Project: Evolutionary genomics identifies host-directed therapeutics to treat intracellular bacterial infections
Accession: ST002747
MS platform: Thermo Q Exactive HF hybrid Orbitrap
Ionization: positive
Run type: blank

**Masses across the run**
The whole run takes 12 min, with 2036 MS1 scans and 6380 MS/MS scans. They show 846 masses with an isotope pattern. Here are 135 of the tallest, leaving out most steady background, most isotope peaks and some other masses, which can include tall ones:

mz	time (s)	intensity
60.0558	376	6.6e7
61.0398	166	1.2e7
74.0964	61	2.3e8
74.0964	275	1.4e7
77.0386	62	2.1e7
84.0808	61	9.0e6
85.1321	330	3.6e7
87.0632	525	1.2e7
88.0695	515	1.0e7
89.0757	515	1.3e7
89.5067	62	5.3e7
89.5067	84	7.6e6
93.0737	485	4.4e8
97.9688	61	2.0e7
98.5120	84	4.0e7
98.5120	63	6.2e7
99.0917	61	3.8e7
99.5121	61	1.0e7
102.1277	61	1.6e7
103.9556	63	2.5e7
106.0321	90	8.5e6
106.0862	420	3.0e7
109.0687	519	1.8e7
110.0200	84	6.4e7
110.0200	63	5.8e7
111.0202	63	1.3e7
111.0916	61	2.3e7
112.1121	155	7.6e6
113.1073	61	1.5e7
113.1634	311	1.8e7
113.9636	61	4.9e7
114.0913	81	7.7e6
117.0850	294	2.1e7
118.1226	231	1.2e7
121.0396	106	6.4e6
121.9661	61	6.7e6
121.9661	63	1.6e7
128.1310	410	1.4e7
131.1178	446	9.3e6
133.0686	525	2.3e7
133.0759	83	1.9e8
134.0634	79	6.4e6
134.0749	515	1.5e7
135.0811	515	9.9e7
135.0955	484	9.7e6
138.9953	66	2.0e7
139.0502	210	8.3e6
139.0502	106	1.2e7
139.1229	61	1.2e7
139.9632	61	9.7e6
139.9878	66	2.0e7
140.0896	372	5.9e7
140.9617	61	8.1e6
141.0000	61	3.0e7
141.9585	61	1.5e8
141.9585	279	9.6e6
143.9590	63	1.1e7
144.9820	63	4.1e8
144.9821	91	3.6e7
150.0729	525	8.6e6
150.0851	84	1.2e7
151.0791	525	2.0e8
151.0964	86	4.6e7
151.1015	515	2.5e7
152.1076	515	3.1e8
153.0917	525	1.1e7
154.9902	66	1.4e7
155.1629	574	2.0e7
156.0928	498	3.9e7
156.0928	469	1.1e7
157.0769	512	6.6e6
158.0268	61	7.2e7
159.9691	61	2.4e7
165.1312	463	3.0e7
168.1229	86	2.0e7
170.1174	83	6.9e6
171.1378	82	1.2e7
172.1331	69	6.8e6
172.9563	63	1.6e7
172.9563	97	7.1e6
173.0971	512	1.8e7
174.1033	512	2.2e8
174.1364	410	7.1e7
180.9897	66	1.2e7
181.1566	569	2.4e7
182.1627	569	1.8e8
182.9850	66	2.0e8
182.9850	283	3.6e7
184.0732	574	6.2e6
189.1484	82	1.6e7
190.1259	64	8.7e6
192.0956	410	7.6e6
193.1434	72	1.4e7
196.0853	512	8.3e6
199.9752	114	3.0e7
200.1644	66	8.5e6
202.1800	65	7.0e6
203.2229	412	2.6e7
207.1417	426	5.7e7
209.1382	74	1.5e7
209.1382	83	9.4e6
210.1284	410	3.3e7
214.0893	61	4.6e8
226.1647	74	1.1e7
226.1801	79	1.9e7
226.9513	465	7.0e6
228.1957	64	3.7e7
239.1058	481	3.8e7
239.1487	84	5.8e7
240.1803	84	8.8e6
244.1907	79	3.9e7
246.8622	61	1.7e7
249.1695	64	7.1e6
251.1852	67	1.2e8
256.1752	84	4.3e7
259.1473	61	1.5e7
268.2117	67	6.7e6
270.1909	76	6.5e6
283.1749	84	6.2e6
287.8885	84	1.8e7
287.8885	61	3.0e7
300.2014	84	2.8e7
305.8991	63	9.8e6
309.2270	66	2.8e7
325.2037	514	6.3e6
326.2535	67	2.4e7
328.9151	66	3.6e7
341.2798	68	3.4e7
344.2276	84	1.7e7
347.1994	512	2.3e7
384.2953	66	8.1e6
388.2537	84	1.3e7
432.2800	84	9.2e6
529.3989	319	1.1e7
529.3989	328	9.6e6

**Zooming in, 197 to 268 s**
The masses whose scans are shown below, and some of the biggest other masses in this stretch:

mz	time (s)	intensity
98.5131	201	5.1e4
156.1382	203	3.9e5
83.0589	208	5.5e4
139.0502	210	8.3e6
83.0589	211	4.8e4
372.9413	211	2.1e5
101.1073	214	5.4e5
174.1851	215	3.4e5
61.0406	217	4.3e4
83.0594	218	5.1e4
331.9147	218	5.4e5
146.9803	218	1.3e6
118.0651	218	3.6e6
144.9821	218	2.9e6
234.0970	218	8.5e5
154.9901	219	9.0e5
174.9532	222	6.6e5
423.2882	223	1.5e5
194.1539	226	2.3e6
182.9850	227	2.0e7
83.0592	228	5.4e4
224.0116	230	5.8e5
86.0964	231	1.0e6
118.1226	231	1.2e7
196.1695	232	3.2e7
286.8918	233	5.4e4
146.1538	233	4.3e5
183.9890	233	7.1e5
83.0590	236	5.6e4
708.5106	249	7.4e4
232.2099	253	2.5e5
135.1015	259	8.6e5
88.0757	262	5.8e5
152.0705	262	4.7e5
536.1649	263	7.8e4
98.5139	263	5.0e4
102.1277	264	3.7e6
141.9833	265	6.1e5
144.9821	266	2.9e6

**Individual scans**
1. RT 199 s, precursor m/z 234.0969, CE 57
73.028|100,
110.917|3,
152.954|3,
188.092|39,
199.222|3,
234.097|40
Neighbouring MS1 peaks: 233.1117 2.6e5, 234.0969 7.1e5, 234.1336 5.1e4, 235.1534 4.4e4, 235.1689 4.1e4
Ion formula C9H16NO6+; adduct and structure open.
Peaks: 73.028 = C3H5O2+; 188.092 = C8H14NO4+ loss of CH2O2; 234.097 = precursor

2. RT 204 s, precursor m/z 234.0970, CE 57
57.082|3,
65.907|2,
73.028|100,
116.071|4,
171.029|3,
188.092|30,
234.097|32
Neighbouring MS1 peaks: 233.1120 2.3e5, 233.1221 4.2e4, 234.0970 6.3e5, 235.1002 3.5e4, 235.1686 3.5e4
Ion formula C9H16NO6+; adduct and structure open.
Peaks: 73.028 = C3H5O2+; 188.092 = C8H14NO4+ loss of CH2O2; 234.097 = precursor
Structure candidates for C9H15NO6 [M+H]+, most likely first: 2-[bis(2-formyloxyethyl)amino]ethyl formate, O=COCCN(CCOC=O)CCOC=O (0.42); 3-[bis(2-formyloxyethyl)amino]propanoic acid, O=COCCN(CCOC=O)CCC(=O)O (0.05); 3-[bis(2-carboxyethyl)amino]propanoic acid, O=C(O)CCN(CCC(=O)O)CCC(=O)O (0.04); something else (0.49)

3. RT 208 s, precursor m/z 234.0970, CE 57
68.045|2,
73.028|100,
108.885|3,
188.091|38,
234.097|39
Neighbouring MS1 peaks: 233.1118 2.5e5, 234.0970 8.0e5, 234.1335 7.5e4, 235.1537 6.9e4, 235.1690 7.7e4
Ion formula C9H16NO6+; adduct and structure open.
Peaks: 73.028 = C3H5O2+; 188.091 = C8H14NO4+ loss of CH2O2; 234.097 = precursor

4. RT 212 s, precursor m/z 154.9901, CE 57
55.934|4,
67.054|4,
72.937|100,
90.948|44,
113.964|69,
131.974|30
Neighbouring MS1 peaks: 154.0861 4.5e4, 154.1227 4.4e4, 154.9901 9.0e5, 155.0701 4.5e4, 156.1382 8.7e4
Reads as inorganic or metal-containing ion.

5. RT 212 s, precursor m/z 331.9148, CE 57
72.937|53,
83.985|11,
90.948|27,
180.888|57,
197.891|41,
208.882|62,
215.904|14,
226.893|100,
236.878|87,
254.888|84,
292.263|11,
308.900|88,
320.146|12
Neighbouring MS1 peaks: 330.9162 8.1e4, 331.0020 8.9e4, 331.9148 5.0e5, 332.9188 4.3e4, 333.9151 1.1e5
Reads as inorganic or metal-containing ion.

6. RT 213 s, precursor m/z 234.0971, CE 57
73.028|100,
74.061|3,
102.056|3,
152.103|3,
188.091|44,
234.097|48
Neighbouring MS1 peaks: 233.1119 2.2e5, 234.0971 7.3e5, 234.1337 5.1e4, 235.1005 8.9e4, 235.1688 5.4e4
Ion formula C9H16NO6+; adduct and structure open.
Peaks: 73.028 = C3H5O2+; 188.091 = C8H14NO4+ loss of CH2O2; 234.097 = precursor
Structure candidates for C9H15NO6 [M+H]+, most likely first: 3-[2-carboxyethyl(2-formyloxyethyl)amino]propanoic acid, O=COCCN(CCC(=O)O)CCC(=O)O (0.10); 3-[bis(2-carboxyethyl)amino]propanoic acid, O=C(O)CCN(CCC(=O)O)CCC(=O)O (0.06); COC(=O)C(O)CC(CC1OCCO1)=NO (0.04); something else (0.80)

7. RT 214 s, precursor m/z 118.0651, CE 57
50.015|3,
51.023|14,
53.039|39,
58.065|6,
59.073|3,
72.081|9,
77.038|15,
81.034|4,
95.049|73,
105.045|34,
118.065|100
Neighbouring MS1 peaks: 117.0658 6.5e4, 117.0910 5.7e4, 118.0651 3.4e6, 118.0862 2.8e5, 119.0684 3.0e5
Ion formula C8H8N+; adduct and structure open.

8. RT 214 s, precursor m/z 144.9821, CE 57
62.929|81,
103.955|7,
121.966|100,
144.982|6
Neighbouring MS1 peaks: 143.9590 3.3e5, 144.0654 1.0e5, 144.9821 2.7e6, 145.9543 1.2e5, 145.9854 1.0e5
Reads as inorganic or metal-containing ion.

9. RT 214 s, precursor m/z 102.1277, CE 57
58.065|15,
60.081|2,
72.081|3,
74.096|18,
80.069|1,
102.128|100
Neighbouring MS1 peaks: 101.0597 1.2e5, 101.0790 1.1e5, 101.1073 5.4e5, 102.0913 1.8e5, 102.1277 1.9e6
Ion formula C6H16N+; adduct and structure open.
Peaks: 58.065 = C3H8N+ loss of C3H8; 60.081 = C3H10N+ loss of C3H6; 72.081 = C4H10N+ loss of C2H6; 74.096 = C4H12N+ loss of C2H4; 102.128 = precursor

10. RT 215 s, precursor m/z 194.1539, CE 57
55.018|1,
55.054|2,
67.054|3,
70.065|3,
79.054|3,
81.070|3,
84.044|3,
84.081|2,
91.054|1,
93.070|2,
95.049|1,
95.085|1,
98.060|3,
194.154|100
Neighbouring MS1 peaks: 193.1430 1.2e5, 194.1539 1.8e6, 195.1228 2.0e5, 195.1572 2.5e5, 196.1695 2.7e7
Ion C12H20NO+, likely [M+H]+ of C12H19NO; structure open.
Peaks: 55.018 = C3H3O+; 55.054 = C4H7+; 67.054 = C5H7+; 70.065 = C4H8N+; 79.054 = C6H7+; 81.070 = C6H9+; 84.044 = C4H6NO+; 84.081 = C5H10N+; 91.054 = C7H7+; 93.070 = C7H9+; 95.049 = C6H7O+ loss of C6H13N; 95.085 = C7H11+ loss of C5H9NO; 98.060 = C5H8NO+ loss of C7H12; 194.154 = precursor
Structure candidates for C12H19NO [M+H]+, most likely first: 1-azatricyclo[7.3.1.05,13]tridecan-2-one, O=C1CCC2CCCC3CCCN1C32 (0.15); 4-methyl-9-azatricyclo[7.3.0.03,5]dodecan-8-one, CC1C2CCC(=O)N3CCCC3CC12 (0.06); C=CCC1CCCC(=O)N2CCCC12 (0.05); something else (0.74)

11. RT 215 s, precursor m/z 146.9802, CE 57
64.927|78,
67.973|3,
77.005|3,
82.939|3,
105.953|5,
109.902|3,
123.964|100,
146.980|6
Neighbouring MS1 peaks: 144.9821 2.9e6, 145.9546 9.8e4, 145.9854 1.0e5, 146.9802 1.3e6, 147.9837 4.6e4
Reads as inorganic or metal-containing ion.

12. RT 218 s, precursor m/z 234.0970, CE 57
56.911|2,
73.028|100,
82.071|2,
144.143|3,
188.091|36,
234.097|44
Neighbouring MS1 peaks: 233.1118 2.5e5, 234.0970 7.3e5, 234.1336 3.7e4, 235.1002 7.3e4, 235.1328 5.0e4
Ion formula C9H16NO6+; adduct and structure open.
Peaks: 73.028 = C3H5O2+; 188.091 = C8H14NO4+ loss of CH2O2; 234.097 = precursor

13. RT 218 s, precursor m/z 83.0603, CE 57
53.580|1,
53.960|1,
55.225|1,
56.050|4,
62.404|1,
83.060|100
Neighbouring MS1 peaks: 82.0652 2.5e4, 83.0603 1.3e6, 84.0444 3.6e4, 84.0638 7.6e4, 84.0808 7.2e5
Ion formula C4H7N2+; adduct and structure open. This scan alone may not settle the call.

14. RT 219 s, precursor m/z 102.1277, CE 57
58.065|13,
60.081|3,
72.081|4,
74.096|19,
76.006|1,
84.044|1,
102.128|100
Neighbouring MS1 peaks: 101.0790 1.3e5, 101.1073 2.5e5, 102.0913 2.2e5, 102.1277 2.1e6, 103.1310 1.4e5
Ion formula C6H16N+; adduct and structure open.
Peaks: 58.065 = C3H8N+ loss of C3H8; 60.081 = C3H10N+ loss of C3H6; 72.081 = C4H10N+ loss of C2H6; 74.096 = C4H12N+ loss of C2H4; 102.128 = precursor

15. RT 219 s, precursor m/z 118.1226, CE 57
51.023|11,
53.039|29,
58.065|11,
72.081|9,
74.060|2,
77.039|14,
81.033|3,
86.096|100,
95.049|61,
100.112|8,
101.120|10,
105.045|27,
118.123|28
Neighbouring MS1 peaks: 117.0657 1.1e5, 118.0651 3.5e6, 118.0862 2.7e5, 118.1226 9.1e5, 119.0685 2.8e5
Ion formula C6H16NO+; adduct and structure open.
Peaks: 53.039 = C4H5+; 58.065 = C3H8N+ loss of C3H8O; 72.081 = C4H10N+ loss of C2H6O; 86.096 = C5H12N+ loss of CH4O; 100.112 = C6H14N+ loss of H2O; 118.123 = precursor
Structure candidates for C6H15NO [M+H]+, most likely first: N,N-diethylethanamine oxide, CC[N+]([O-])(CC)CC (0.21); something else (0.79)

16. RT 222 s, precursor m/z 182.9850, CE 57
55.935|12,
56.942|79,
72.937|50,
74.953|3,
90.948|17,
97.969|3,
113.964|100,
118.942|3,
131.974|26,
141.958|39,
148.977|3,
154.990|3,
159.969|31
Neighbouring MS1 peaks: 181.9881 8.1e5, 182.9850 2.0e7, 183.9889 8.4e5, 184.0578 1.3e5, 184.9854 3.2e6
Reads as inorganic or metal-containing ion.

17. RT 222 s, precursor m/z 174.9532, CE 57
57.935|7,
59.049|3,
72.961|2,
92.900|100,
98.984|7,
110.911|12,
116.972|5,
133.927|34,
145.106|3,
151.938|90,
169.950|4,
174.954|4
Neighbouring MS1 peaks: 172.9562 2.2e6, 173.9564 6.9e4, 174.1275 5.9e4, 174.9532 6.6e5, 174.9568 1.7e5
Reads as inorganic or metal-containing ion.

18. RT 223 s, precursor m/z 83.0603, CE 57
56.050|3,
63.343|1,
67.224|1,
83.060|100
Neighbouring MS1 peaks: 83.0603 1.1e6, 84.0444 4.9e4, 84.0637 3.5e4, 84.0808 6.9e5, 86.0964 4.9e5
Ion C4H7N2+, likely [M+H]+ of C4H6N2; structure open. This scan alone may not settle the call.
Peaks: 56.050 = C3H6N+ loss of HCN; 83.060 = precursor
Structure candidates for C4H6N2 [M+H]+, most likely first: Fomepizole, Cc1cn[nH]c1 (0.34); something else (0.66)

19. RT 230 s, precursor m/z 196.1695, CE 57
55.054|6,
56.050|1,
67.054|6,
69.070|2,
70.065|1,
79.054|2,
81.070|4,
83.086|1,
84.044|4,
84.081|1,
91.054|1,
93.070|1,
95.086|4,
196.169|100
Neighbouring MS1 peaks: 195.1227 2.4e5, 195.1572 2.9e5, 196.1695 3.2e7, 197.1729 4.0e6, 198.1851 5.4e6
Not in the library, but it fragments like N-Octyl-2-pyrrolidone (CCCCCCCCN1CCCC1=O) offset by -2.0157 = -H2. Likely C12H21NO, observed as [M+H]+. Probably two fewer hydrogens (one more ring or double bond); the site is not known. Treat the relationship as a lead only.
Peaks: 55.054 = C4H7+; 67.054 = C5H7+; 69.070 = C5H9+; 70.065 = C4H8N+; 79.054 = C6H7+; 81.070 = C6H9+; 83.086 = C6H11+; 84.044 = C4H6NO+; 91.054 = C7H7+; 93.070 = C7H9+; 95.086 = C7H11+; 196.169 = precursor

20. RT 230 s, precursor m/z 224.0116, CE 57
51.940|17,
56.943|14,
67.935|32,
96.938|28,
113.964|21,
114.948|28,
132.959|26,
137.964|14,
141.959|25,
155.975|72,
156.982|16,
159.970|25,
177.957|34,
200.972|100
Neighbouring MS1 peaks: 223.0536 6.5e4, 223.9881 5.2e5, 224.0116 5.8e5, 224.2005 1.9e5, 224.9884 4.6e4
Reads as inorganic or metal-containing ion. The spectrum may be mixed.

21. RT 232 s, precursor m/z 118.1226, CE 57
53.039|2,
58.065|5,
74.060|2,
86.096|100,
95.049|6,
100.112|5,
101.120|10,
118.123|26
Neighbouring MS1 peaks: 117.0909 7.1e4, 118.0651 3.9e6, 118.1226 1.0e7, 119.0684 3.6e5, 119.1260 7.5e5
Ion formula C6H16NO+; adduct and structure open.
Peaks: 58.065 = C3H8N+ loss of C3H8O; 86.096 = C5H12N+ loss of CH4O; 100.112 = C6H14N+ loss of H2O; 118.123 = precursor

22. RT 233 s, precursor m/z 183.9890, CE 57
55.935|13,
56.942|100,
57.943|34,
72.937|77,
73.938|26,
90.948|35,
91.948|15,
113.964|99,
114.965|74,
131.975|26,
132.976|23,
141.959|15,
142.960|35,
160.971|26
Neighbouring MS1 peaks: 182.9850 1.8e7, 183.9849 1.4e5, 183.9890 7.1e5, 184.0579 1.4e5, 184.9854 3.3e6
Reads as inorganic or metal-containing ion.

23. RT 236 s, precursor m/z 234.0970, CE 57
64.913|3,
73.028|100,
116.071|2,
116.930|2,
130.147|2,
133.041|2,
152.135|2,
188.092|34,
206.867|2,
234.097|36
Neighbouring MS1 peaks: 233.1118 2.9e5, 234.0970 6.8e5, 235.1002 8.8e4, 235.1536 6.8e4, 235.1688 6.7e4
Ion formula C9H16NO6+; adduct and structure open. Class: Carboxylic acids and derivatives.
Peaks: 73.028 = C3H5O2+; 188.092 = C8H14NO4+ loss of CH2O2; 234.097 = precursor
Structure candidates for C9H15NO6 [M+H]+, most likely first: 2-[bis(2-formyloxyethyl)amino]ethyl formate, O=COCCN(CCOC=O)CCOC=O (0.42); 3-[bis(2-formyloxyethyl)amino]propanoic acid, O=COCCN(CCOC=O)CCC(=O)O (0.05); 3-[bis(2-carboxyethyl)amino]propanoic acid, O=C(O)CCN(CCC(=O)O)CCC(=O)O (0.04); something else (0.49)

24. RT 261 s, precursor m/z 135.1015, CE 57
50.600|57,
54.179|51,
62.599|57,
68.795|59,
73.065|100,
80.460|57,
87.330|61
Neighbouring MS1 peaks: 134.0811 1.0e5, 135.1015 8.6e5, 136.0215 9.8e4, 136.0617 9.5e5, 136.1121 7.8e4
Ion formula C6H15O3+; adduct and structure open. This scan alone may not settle the call. Much of the strong signal is not assigned to this ion.

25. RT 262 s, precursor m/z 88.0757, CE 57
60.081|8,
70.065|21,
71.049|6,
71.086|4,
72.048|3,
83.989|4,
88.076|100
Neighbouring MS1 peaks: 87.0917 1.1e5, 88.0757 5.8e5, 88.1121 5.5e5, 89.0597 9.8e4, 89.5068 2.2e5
Ion C4H10NO+, likely [M+H]+ of C4H9NO; structure open. The spectrum may be mixed.
Peaks: 60.081 = C3H10N+ loss of CO; 70.065 = C4H8N+ loss of H2O; 71.049 = C4H7O+ loss of NH3; 88.076 = precursor

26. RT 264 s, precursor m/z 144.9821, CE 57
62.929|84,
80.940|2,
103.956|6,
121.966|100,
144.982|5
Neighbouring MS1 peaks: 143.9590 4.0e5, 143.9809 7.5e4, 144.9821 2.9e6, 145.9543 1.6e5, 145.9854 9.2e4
Reads as inorganic or metal-containing ion.

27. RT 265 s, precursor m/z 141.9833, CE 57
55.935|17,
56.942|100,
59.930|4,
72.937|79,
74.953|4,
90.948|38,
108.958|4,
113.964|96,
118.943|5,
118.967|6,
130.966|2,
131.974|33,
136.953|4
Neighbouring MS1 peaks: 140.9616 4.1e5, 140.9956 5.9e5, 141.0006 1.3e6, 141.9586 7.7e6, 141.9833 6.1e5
Reads as inorganic or metal-containing ion. The spectrum may be mixed.

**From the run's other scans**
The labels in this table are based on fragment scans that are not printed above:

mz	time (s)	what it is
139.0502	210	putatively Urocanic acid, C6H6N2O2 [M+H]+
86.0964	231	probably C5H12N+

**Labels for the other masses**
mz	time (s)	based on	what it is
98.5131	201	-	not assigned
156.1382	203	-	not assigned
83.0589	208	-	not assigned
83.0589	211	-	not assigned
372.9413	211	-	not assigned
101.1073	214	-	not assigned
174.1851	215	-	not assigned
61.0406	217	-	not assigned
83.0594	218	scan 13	probably C4H7N2+
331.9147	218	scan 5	probably an inorganic or metal-containing ion
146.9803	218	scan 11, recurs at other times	probably an inorganic or metal-containing ion (perhaps background, or a peak's tail)
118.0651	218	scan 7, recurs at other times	probably C8H8N+ (perhaps background, or a peak's tail)
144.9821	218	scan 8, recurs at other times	probably an inorganic or metal-containing ion (perhaps background, or a peak's tail)
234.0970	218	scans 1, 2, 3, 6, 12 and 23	C9H16NO6+
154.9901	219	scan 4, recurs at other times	probably an inorganic or metal-containing ion (perhaps background, or a peak's tail)
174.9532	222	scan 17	probably an inorganic or metal-containing ion
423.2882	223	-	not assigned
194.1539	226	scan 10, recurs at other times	probably C12H19NO [M+H]+ (perhaps background, or a peak's tail)
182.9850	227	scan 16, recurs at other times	probably an inorganic or metal-containing ion (perhaps background, or a peak's tail)
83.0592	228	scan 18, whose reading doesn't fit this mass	not assigned
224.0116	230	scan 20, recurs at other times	probably an inorganic or metal-containing ion (perhaps background, or a peak's tail)
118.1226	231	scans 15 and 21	C6H16NO+
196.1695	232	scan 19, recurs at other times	probably C12H21NO [M+H]+ (perhaps background, or a peak's tail)
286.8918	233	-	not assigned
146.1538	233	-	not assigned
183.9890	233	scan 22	probably an inorganic or metal-containing ion
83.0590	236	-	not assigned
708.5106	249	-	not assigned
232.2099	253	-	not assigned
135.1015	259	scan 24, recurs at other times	probably C6H15O3+ (the spectrum may be mixed) (perhaps background, or a peak's tail)
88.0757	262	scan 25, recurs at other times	probably C4H9NO [M+H]+ (the spectrum may be mixed) (perhaps background, or a peak's tail)
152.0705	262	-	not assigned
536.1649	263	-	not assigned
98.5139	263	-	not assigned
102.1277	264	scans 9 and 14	C6H16N+
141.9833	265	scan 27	probably an inorganic or metal-containing ion
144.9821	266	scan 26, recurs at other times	probably an inorganic or metal-containing ion (perhaps background, or a peak's tail)